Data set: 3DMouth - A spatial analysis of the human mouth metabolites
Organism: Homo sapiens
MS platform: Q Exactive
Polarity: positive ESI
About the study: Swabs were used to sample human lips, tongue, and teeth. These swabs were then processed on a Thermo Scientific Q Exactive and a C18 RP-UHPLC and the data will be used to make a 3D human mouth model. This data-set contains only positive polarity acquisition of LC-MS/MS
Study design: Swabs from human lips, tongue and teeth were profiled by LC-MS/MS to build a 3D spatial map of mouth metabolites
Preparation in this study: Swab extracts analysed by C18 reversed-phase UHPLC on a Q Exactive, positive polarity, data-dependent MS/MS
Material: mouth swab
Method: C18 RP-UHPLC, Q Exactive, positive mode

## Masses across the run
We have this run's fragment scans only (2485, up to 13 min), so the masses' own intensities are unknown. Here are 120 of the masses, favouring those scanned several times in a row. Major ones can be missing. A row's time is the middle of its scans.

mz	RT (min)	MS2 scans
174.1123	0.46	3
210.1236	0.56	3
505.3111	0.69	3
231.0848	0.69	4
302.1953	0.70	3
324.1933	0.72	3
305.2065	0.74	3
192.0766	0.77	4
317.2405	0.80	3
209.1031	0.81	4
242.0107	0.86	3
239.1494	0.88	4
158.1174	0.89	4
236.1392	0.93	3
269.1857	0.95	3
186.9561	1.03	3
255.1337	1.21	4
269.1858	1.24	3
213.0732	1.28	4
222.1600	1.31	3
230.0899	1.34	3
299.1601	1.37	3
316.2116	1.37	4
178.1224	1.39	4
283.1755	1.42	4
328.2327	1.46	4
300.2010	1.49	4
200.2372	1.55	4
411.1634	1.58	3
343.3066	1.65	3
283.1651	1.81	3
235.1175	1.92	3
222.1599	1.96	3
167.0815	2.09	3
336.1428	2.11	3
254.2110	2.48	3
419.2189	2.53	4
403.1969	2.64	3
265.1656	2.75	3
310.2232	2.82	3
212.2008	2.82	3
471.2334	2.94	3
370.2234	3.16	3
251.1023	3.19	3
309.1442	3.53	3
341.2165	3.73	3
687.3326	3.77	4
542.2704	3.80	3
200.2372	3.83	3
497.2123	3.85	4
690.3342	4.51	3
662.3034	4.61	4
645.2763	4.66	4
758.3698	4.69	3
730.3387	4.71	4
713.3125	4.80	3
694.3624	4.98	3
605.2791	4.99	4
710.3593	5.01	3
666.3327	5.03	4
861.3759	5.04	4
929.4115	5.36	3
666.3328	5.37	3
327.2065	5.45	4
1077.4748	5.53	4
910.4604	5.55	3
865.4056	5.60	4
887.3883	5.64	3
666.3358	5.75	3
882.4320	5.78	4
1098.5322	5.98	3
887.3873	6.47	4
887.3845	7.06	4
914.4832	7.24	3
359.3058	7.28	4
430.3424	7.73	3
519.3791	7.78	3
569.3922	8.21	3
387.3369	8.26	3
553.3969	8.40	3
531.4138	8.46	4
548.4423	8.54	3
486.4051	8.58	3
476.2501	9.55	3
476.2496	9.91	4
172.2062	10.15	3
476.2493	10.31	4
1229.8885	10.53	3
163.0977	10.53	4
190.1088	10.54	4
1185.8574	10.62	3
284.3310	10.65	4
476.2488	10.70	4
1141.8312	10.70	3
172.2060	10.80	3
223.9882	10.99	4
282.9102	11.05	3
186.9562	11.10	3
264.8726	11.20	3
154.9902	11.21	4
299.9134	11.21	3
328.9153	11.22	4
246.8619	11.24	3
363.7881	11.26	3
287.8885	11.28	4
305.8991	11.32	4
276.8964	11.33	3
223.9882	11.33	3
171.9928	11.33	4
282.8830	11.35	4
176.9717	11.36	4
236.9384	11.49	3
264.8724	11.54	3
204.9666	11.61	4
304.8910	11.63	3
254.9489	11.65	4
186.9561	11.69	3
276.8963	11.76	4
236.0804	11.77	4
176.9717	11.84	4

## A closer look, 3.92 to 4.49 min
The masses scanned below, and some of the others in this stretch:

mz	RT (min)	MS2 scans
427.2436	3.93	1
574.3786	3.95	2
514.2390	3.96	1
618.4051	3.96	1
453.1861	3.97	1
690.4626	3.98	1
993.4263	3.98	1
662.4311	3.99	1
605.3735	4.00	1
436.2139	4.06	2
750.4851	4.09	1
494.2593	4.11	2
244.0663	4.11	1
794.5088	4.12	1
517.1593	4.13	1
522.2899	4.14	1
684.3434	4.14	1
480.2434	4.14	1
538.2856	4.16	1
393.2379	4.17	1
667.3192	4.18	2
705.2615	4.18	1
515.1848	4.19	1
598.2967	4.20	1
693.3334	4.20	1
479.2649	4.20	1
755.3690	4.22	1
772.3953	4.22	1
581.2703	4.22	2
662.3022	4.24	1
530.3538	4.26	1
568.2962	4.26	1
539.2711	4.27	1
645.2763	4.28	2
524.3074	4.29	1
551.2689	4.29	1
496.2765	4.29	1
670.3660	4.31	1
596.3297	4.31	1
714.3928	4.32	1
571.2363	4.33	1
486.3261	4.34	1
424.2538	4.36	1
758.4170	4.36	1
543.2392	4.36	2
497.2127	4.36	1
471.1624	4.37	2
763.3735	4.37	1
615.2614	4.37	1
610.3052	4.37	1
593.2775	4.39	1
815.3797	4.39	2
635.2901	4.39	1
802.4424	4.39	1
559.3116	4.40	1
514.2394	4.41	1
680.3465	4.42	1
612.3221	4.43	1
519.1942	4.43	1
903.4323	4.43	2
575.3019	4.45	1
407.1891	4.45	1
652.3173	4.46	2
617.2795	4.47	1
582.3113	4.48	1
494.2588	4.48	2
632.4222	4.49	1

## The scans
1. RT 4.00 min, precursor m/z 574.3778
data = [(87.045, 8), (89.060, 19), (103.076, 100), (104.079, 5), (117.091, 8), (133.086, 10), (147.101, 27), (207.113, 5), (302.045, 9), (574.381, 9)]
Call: Ion C26H56NO12+, likely [M+NH4]+ of C26H52O12; structure open. Confidence 0.96. Class: Organooxygen compounds.
Peaks:
574.381: precursor
147.101: C7H15O3+
133.086: C6H13O3+
117.091: C6H13O2+
103.076: C5H11O2+
89.060: C4H9O2+
87.045: C4H7O2+
Possible structures for C26H52O12 [M+NH4]+ (probability):
50% C=CCOCCOCCOCCOCCOCCOCCOCCOCCOCCOCCOCCOC
6% COCCOCCOCCOCCOCCOCCOCCOCCOCCOCCOC1CCCCO1
5% COCCOCCOCCOCCOCCOCCOCCOCCOCCOCCC(=O)OC(C)(C)C
39% none of these

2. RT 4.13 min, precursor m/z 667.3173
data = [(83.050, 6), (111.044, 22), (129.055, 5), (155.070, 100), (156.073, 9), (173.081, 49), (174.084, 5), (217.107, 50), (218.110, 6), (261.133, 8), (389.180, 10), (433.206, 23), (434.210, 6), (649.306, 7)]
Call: Ion C30H51O16+, likely [M+H]+ of C30H50O16; structure open. Confidence 0.97. Class: Carboxylic acids and derivatives.
Peaks:
649.306: C30H49O15+ loss of H2O
433.206: C20H33O10+
389.180: C18H29O9+
261.133: C12H21O6+
217.107: C10H17O5+
129.055: C6H9O3+
111.044: C6H7O2+
83.050: C5H7O+

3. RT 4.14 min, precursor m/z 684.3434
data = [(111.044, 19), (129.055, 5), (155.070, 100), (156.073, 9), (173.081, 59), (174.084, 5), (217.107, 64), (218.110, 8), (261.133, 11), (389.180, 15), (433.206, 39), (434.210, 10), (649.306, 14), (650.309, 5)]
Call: Elutes with scan 2, and together they fit one molecule, C30H50O16, as [M+H]+ there and [M+NH4]+ here. The ion is then C30H54NO16+.
Peaks:
649.306: C30H49O15+ loss of H2O + NH3
433.206: C20H33O10+
389.180: C18H29O9+
261.133: C12H21O6+
217.107: C10H17O5+
129.055: C6H9O3+
111.044: C6H7O2+

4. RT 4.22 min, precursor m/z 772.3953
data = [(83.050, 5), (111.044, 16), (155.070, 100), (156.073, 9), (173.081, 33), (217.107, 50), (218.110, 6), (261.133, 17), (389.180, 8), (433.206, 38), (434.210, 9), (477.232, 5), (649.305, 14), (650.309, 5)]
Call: Ion C34H62NO18+, likely [M+NH4]+ of C34H58O18; structure open. Confidence 0.92.
Peaks:
477.232: C22H37O11+
433.206: C20H33O10+
389.180: C18H29O9+
261.133: C12H21O6+
217.107: C10H17O5+
111.044: C6H7O2+
83.050: C5H7O+

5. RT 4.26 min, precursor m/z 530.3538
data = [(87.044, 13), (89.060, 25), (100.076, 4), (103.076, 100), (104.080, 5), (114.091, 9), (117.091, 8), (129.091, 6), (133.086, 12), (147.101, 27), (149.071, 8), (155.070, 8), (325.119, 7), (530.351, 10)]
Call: Tentatively C=CCOCCOCCOCCOCCOCCOCCOCCOCCOCCOCCOC (C24H48O11, [M+NH4]+). Confidence 0.52.
Peaks:
530.351: precursor
147.101: C7H15O3+
133.086: C6H13O3+
129.091: C7H13O2+
117.091: C6H13O2+
103.076: C5H11O2+
89.060: C4H9O2+
87.044: C4H7O2+
Possible structures for C24H48O11 [M+NH4]+ (probability):
52% C=CCOCCOCCOCCOCCOCCOCCOCCOCCOCCOCCOC
3% C=COCCCOCCOCCOCCOCCOCCOCCOCCOCCOCCOC
45% none of these

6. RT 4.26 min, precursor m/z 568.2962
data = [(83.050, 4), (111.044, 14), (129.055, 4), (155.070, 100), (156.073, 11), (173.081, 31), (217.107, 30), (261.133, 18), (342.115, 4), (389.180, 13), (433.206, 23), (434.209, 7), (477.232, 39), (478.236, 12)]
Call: Ion C25H46NO13+, likely [M+NH4]+ of C25H42O13; structure open. Confidence 0.96.
Peaks:
477.232: C22H37O11+ loss of C3H9NO2
433.206: C20H33O10+
389.180: C18H29O9+
261.133: C12H21O6+
217.107: C10H17O5+
129.055: C6H9O3+
111.044: C6H7O2+
83.050: C5H7O+

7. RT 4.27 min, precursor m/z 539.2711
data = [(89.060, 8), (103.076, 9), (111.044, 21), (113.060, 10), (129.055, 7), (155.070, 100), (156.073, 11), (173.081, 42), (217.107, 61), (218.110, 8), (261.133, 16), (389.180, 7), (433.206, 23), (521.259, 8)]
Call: Ion C24H43O13+, likely [M+H]+ of C24H42O13; structure open. Confidence 0.98. Class: Carboxylic acids and derivatives.
Peaks:
521.259: C24H41O12+ loss of H2O
433.206: C20H33O10+
389.180: C18H29O9+
261.133: C12H21O6+
217.107: C10H17O5+
129.055: C6H9O3+
113.060: C6H9O2+
111.044: C6H7O2+
103.076: C5H11O2+
89.060: C4H9O2+
Possible structures for C24H42O13 [M+H]+ (probability):
13% O=C(CCCCC(=O)OCCOCCOC(=O)CCCCC(=O)OCCOCCO)OCCOCCO (in silico)
87% none of these

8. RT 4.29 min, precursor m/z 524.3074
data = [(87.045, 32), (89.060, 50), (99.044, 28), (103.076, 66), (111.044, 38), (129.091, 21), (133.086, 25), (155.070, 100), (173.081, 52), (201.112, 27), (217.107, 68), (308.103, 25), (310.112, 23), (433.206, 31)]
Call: Tentative composition C24H46NO11+. Confidence 0.54.
Peaks:
310.112: C11H20NO9+
217.107: C10H17O5+
201.112: C10H17O4+
133.086: C6H13O3+
129.091: C7H13O2+
111.044: C6H7O2+
103.076: C5H11O2+
99.044: C5H7O2+
89.060: C4H9O2+
87.045: C4H7O2+

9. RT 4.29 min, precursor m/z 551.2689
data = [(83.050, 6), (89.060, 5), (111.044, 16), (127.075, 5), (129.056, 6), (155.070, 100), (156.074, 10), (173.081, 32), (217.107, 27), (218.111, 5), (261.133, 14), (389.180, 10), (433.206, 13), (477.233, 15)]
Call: Appears at about the same time as scan 6, and together they fit one molecule, C25H42O13, as [M+NH4]+ there and [M+H]+ here. So this ion is probably C25H43O13+.
Peaks:
477.233: C22H37O11+ loss of C3H6O2
433.206: C20H33O10+
389.180: C18H29O9+
261.133: C12H21O6+
217.107: C10H17O5+
129.056: C6H9O3+
127.075: C7H11O2+
111.044: C6H7O2+
89.060: C4H9O2+
83.050: C5H7O+

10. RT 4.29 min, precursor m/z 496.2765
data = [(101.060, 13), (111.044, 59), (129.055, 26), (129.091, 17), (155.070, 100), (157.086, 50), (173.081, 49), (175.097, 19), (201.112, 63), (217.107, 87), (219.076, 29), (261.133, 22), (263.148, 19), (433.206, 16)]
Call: Tentative composition C22H42NO11+. Confidence 0.55.
Peaks:
433.206: C20H33O10+
263.148: C12H23O6+
261.133: C12H21O6+
217.107: C10H17O5+
201.112: C10H17O4+
175.097: C8H15O4+
157.086: C8H13O3+
129.091: C7H13O2+
129.055: C6H9O3+
111.044: C6H7O2+
101.060: C5H9O2+

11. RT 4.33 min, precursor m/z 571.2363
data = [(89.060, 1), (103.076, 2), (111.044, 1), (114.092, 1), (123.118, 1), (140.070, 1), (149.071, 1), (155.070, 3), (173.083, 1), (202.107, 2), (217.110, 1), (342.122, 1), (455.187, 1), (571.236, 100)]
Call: Fragments with one fitting formula: 123.118 C9H15+, 89.060 C4H9O2+. Formula: undetermined. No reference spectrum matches.

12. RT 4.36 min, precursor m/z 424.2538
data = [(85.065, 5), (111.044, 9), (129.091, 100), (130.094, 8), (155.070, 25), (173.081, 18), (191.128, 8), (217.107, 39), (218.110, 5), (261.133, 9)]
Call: Ion C19H38NO9+, likely [M+NH4]+ of C19H34O9; structure open. Confidence 0.87.
Peaks:
261.133: C12H21O6+
217.107: C10H17O5+
191.128: C9H19O4+
129.091: C7H13O2+
111.044: C6H7O2+
85.065: C5H9O+

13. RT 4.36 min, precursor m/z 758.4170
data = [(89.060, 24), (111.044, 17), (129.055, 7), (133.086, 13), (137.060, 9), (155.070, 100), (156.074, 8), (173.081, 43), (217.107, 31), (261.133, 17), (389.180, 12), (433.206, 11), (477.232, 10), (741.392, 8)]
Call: Tentative composition C34H64NO17+. Confidence 0.60.
Peaks:
741.392: C34H61O17+ loss of NH3
477.232: C22H37O11+
433.206: C20H33O10+
389.180: C18H29O9+
261.133: C12H21O6+
217.107: C10H17O5+
137.060: C8H9O2+
133.086: C6H13O3+
129.055: C6H9O3+
111.044: C6H7O2+
89.060: C4H9O2+

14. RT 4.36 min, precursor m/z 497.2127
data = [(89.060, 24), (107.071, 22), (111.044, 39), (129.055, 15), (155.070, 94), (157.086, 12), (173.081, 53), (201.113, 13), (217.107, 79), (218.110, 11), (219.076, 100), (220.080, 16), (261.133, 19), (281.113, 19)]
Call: Likely magnesium adduct ion: MgC17H37N4O9S+. Confidence 0.82.

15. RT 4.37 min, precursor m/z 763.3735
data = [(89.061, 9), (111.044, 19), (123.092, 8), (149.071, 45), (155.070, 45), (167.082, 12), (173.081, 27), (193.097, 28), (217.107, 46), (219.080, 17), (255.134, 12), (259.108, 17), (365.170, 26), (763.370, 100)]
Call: Fragments with one fitting formula: 89.061 C4H9O2+. Formula: undetermined. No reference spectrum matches.

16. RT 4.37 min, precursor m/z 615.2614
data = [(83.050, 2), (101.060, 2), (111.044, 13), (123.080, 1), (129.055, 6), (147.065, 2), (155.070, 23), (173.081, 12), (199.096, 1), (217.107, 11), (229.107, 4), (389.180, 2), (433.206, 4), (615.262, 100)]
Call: Ion C27H44NaO14+, likely [M+Na]+ of C27H44O14; structure open. Another ion of the same compound would help confirm this. Confidence 0.76.
Peaks:
615.262: precursor
147.065: C6H11O4+
129.055: C6H9O3+
123.080: C8H11O+
111.044: C6H7O2+
101.060: C5H9O2+
83.050: C5H7O+

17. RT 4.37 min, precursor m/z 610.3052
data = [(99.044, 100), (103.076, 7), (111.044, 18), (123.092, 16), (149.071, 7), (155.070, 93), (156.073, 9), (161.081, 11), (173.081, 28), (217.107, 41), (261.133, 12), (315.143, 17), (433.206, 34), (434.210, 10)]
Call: Comes out with scan 16, and together they fit one molecule, C27H44O14, as [M+Na]+ there and [M+NH4]+ here. The ion is then C27H48NO14+.
Peaks:
433.206: C20H33O10+
315.143: C15H23O7+
261.133: C12H21O6+
217.107: C10H17O5+
161.081: C7H13O4+
111.044: C6H7O2+
103.076: C5H11O2+
99.044: C5H7O2+

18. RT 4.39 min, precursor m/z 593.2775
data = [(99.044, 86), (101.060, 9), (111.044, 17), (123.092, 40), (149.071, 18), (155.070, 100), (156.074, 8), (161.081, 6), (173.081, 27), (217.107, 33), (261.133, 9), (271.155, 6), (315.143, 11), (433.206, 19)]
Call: Appears at about the same time as scan 16, and together they fit one molecule, C27H44O14, as [M+Na]+ there and [M+H]+ here. The ion is then C27H45O14+.
Peaks:
433.206: C20H33O10+
315.143: C15H23O7+
271.155: C14H23O5+
261.133: C12H21O6+
217.107: C10H17O5+
161.081: C7H13O4+
111.044: C6H7O2+
101.060: C5H9O2+
99.044: C5H7O2+

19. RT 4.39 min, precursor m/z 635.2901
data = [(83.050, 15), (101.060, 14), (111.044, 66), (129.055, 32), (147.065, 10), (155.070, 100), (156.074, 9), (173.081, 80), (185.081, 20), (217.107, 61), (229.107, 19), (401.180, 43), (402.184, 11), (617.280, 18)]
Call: Ion C29H47O15+, likely [M+H]+ of C29H46O15; structure open. Confidence 0.86.
Peaks:
617.280: C29H45O14+ loss of H2O
401.180: C19H29O9+
229.107: C11H17O5+
217.107: C10H17O5+
185.081: C9H13O4+
147.065: C6H11O4+
129.055: C6H9O3+
111.044: C6H7O2+
101.060: C5H9O2+
83.050: C5H7O+

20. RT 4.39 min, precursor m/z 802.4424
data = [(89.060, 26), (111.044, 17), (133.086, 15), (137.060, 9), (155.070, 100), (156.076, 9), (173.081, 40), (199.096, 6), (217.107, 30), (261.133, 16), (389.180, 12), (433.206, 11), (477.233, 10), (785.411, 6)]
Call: Tentative composition C36H68NO18+. Confidence 0.81.
Peaks:
785.411: C36H65O18+ loss of NH3
477.233: C22H37O11+
261.133: C12H21O6+
217.107: C10H17O5+
199.096: C10H15O4+
137.060: C8H9O2+
133.086: C6H13O3+
111.044: C6H7O2+
89.060: C4H9O2+

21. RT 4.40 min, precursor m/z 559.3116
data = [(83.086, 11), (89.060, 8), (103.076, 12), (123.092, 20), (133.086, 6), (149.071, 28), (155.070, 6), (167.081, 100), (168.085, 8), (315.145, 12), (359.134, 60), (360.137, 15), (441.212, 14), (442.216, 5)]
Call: Fragments with one fitting formula: 89.060 C4H9O2+, 83.086 C6H11+. Formula: undetermined. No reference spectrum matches.

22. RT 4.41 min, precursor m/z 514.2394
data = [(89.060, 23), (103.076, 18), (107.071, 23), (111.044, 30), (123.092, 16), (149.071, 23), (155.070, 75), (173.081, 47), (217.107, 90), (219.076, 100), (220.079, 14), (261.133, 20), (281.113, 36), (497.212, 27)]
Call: Tentative composition C23H36N3O10+. Confidence 0.53.
Peaks:
497.212: C23H33N2O10+ loss of NH3
281.113: C13H17N2O5+
261.133: C12H21O6+
219.076: C11H11N2O3+
217.107: C10H17O5+
149.071: C8H9N2O+
123.092: C7H11N2+
111.044: C6H7O2+
107.071: C4H11O3+
103.076: C5H11O2+
89.060: C4H9O2+

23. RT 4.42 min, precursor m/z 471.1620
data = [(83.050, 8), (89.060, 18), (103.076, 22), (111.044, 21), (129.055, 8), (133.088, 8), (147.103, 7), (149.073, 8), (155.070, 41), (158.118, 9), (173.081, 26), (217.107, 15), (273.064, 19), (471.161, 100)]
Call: Tentative composition C20H32KO10+. Confidence 0.56.
Peaks:
471.161: precursor
273.064: C11H13O8+
217.107: C10H17O5+
149.073: C8H14K+
147.103: C7H15O3+
133.088: C6H13O3+
129.055: C6H9O3+
111.044: C6H7O2+
103.076: C5H11O2+
89.060: C4H9O2+
83.050: C5H7O+
Possible structures for C20H32O10 [M+K]+ (probability):
44% 1,4,7,14,17,20-hexaoxacyclohexacosane-8,13,21,26-tetrone, O=C1CCCCC(=O)OCCOCCOC(=O)CCCCC(=O)OCCOCCO1
56% none of these

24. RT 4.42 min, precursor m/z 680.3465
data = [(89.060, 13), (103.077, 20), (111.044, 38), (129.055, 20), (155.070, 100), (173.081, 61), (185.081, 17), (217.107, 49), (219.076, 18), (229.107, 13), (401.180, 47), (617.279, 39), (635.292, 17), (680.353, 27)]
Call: Neutral losses: C2H7N to 635.292. Fragments with one fitting formula: 89.060 C4H9O2+. Tentative formulas, best first: C31H54NO15+, score 0.08. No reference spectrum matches.

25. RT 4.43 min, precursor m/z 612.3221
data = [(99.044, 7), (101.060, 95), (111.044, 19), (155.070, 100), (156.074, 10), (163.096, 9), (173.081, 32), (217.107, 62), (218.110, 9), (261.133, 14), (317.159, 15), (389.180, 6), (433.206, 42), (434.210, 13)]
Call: Ion C27H50NO14+, likely [M+NH4]+ of C27H46O14; structure open. Confidence 0.81.
Peaks:
433.206: C20H33O10+
389.180: C18H29O9+
317.159: C15H25O7+
261.133: C12H21O6+
217.107: C10H17O5+
163.096: C7H15O4+
111.044: C6H7O2+
101.060: C5H9O2+
99.044: C5H7O2+

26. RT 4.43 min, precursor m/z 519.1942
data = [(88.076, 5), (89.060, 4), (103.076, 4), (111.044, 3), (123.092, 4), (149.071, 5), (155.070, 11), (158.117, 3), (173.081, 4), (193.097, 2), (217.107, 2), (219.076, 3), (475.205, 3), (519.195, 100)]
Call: Neutral losses: CO2 to 475.205. Fragments with one fitting formula: 89.060 C4H9O2+, 88.076 C4H10NO+. Tentative formulas, best first: C20H31N4O12+, score 0.09. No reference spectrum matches.

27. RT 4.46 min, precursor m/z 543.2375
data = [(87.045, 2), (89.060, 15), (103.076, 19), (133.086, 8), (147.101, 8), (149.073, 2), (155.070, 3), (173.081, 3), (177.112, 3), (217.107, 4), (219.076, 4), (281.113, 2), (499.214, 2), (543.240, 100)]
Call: Ion C24H40NaO12+, likely [M+Na]+ of C24H40O12; structure open. Confidence 0.82. Class: Carboxylic acids and derivatives. Another ion of the same compound would help confirm this.
Peaks:
543.240: precursor
177.112: C8H17O4+
147.101: C7H15O3+
133.086: C6H13O3+
103.076: C5H11O2+
89.060: C4H9O2+
87.045: C4H7O2+

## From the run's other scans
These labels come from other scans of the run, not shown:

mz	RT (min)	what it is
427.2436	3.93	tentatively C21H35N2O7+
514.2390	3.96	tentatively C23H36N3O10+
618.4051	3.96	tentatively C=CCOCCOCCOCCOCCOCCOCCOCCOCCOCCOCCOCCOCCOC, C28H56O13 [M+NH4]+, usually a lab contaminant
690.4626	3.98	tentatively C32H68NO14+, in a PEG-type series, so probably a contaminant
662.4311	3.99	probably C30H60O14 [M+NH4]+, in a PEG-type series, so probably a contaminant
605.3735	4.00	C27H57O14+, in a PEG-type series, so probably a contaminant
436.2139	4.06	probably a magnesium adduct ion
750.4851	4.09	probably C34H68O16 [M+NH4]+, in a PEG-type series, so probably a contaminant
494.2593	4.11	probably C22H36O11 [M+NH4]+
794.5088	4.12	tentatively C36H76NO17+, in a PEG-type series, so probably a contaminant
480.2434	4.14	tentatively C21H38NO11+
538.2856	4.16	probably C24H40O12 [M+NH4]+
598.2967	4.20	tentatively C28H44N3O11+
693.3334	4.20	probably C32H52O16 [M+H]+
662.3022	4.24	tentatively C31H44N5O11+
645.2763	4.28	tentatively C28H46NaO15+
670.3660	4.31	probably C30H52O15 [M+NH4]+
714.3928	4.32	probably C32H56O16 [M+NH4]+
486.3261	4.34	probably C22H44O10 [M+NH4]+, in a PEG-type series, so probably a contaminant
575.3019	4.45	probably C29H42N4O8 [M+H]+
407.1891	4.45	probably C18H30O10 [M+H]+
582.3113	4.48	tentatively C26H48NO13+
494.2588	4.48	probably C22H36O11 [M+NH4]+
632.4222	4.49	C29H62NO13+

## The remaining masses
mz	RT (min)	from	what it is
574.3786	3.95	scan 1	probably C26H52O12 [M+NH4]+, in a PEG-type series, so probably a contaminant
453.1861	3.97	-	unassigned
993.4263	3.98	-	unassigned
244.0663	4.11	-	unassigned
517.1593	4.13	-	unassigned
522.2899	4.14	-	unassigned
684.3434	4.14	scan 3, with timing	probably [M+NH4]+ of the molecule that gives 667.3192 (C30H50O16)
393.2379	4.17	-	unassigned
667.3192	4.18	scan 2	probably C30H50O16 [M+H]+
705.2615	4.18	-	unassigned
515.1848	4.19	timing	probably [M+K]+ of the molecule that gives 494.2593 (C22H36O11)
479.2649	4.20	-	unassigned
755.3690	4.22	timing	probably [M+H]+ of the molecule that gives 772.3953 (C34H58O18)
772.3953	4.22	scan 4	probably C34H58O18 [M+NH4]+
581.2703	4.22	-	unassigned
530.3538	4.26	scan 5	tentatively C=CCOCCOCCOCCOCCOCCOCCOCCOCCOCCOCCOC, C24H48O11 [M+NH4]+, usually a lab contaminant
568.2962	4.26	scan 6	probably C25H42O13 [M+NH4]+
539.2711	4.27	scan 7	probably C24H42O13 [M+H]+
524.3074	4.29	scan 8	tentatively C24H46NO11+
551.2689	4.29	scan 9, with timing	probably [M+H]+ of the molecule that gives 568.2962 (C25H42O13)
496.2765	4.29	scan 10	tentatively C22H42NO11+
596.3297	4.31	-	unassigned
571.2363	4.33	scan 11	unassigned
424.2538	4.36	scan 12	probably C19H34O9 [M+NH4]+
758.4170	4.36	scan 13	tentatively C34H64NO17+
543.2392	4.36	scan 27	probably C24H40O12 [M+Na]+
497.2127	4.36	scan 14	probably a magnesium adduct ion
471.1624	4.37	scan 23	tentatively C20H32KO10+
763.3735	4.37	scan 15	unassigned
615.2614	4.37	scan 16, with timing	probably [M+Na]+ of the molecule that gives 610.3052 (C27H44O14)
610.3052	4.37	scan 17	probably C27H44O14 [M+NH4]+
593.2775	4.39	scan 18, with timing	probably [M+H]+ of the molecule that gives 610.3052 (C27H44O14)
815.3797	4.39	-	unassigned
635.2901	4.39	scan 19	probably C29H46O15 [M+H]+
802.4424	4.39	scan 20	tentatively C36H68NO18+
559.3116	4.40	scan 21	unassigned
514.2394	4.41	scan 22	tentatively C23H36N3O10+
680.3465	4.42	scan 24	unassigned
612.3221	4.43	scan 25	probably C27H46O14 [M+NH4]+
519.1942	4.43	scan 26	unassigned
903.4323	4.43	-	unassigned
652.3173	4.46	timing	probably [M+NH4]+ of the molecule that gives 635.2901 (C29H46O15)
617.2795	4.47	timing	probably [M+Na]+ of the molecule that gives 612.3221 (C27H46O14)

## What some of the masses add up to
- At 4.11 min, 2 masses probably come from one molecule, C22H36O11: 494.2593 [M+NH4]+ and 515.1848 [M+K]+.
- At 4.18 min, 2 masses probably come from one molecule, C30H50O16: 667.3192 [M+H]+ and 684.3434 [M+NH4]+.
- At 4.22 min, 2 masses probably come from one molecule, C34H58O18: 772.3953 [M+NH4]+ and 755.3690 [M+H]+.
- At 4.26 min, 2 masses probably come from one molecule, C25H42O13: 568.2962 [M+NH4]+ and 551.2689 [M+H]+.
- At 4.37 min, 3 masses probably come from one molecule, C27H44O14: 610.3052 [M+NH4]+, 593.2775 [M+H]+ and 615.2614 [M+Na]+.
- At 4.39 min, 2 masses probably come from one molecule, C29H46O15: 635.2901 [M+H]+ and 652.3173 [M+NH4]+.
- At 4.43 min, 2 masses probably come from one molecule, C27H46O14: 612.3221 [M+NH4]+ and 617.2795 [M+Na]+.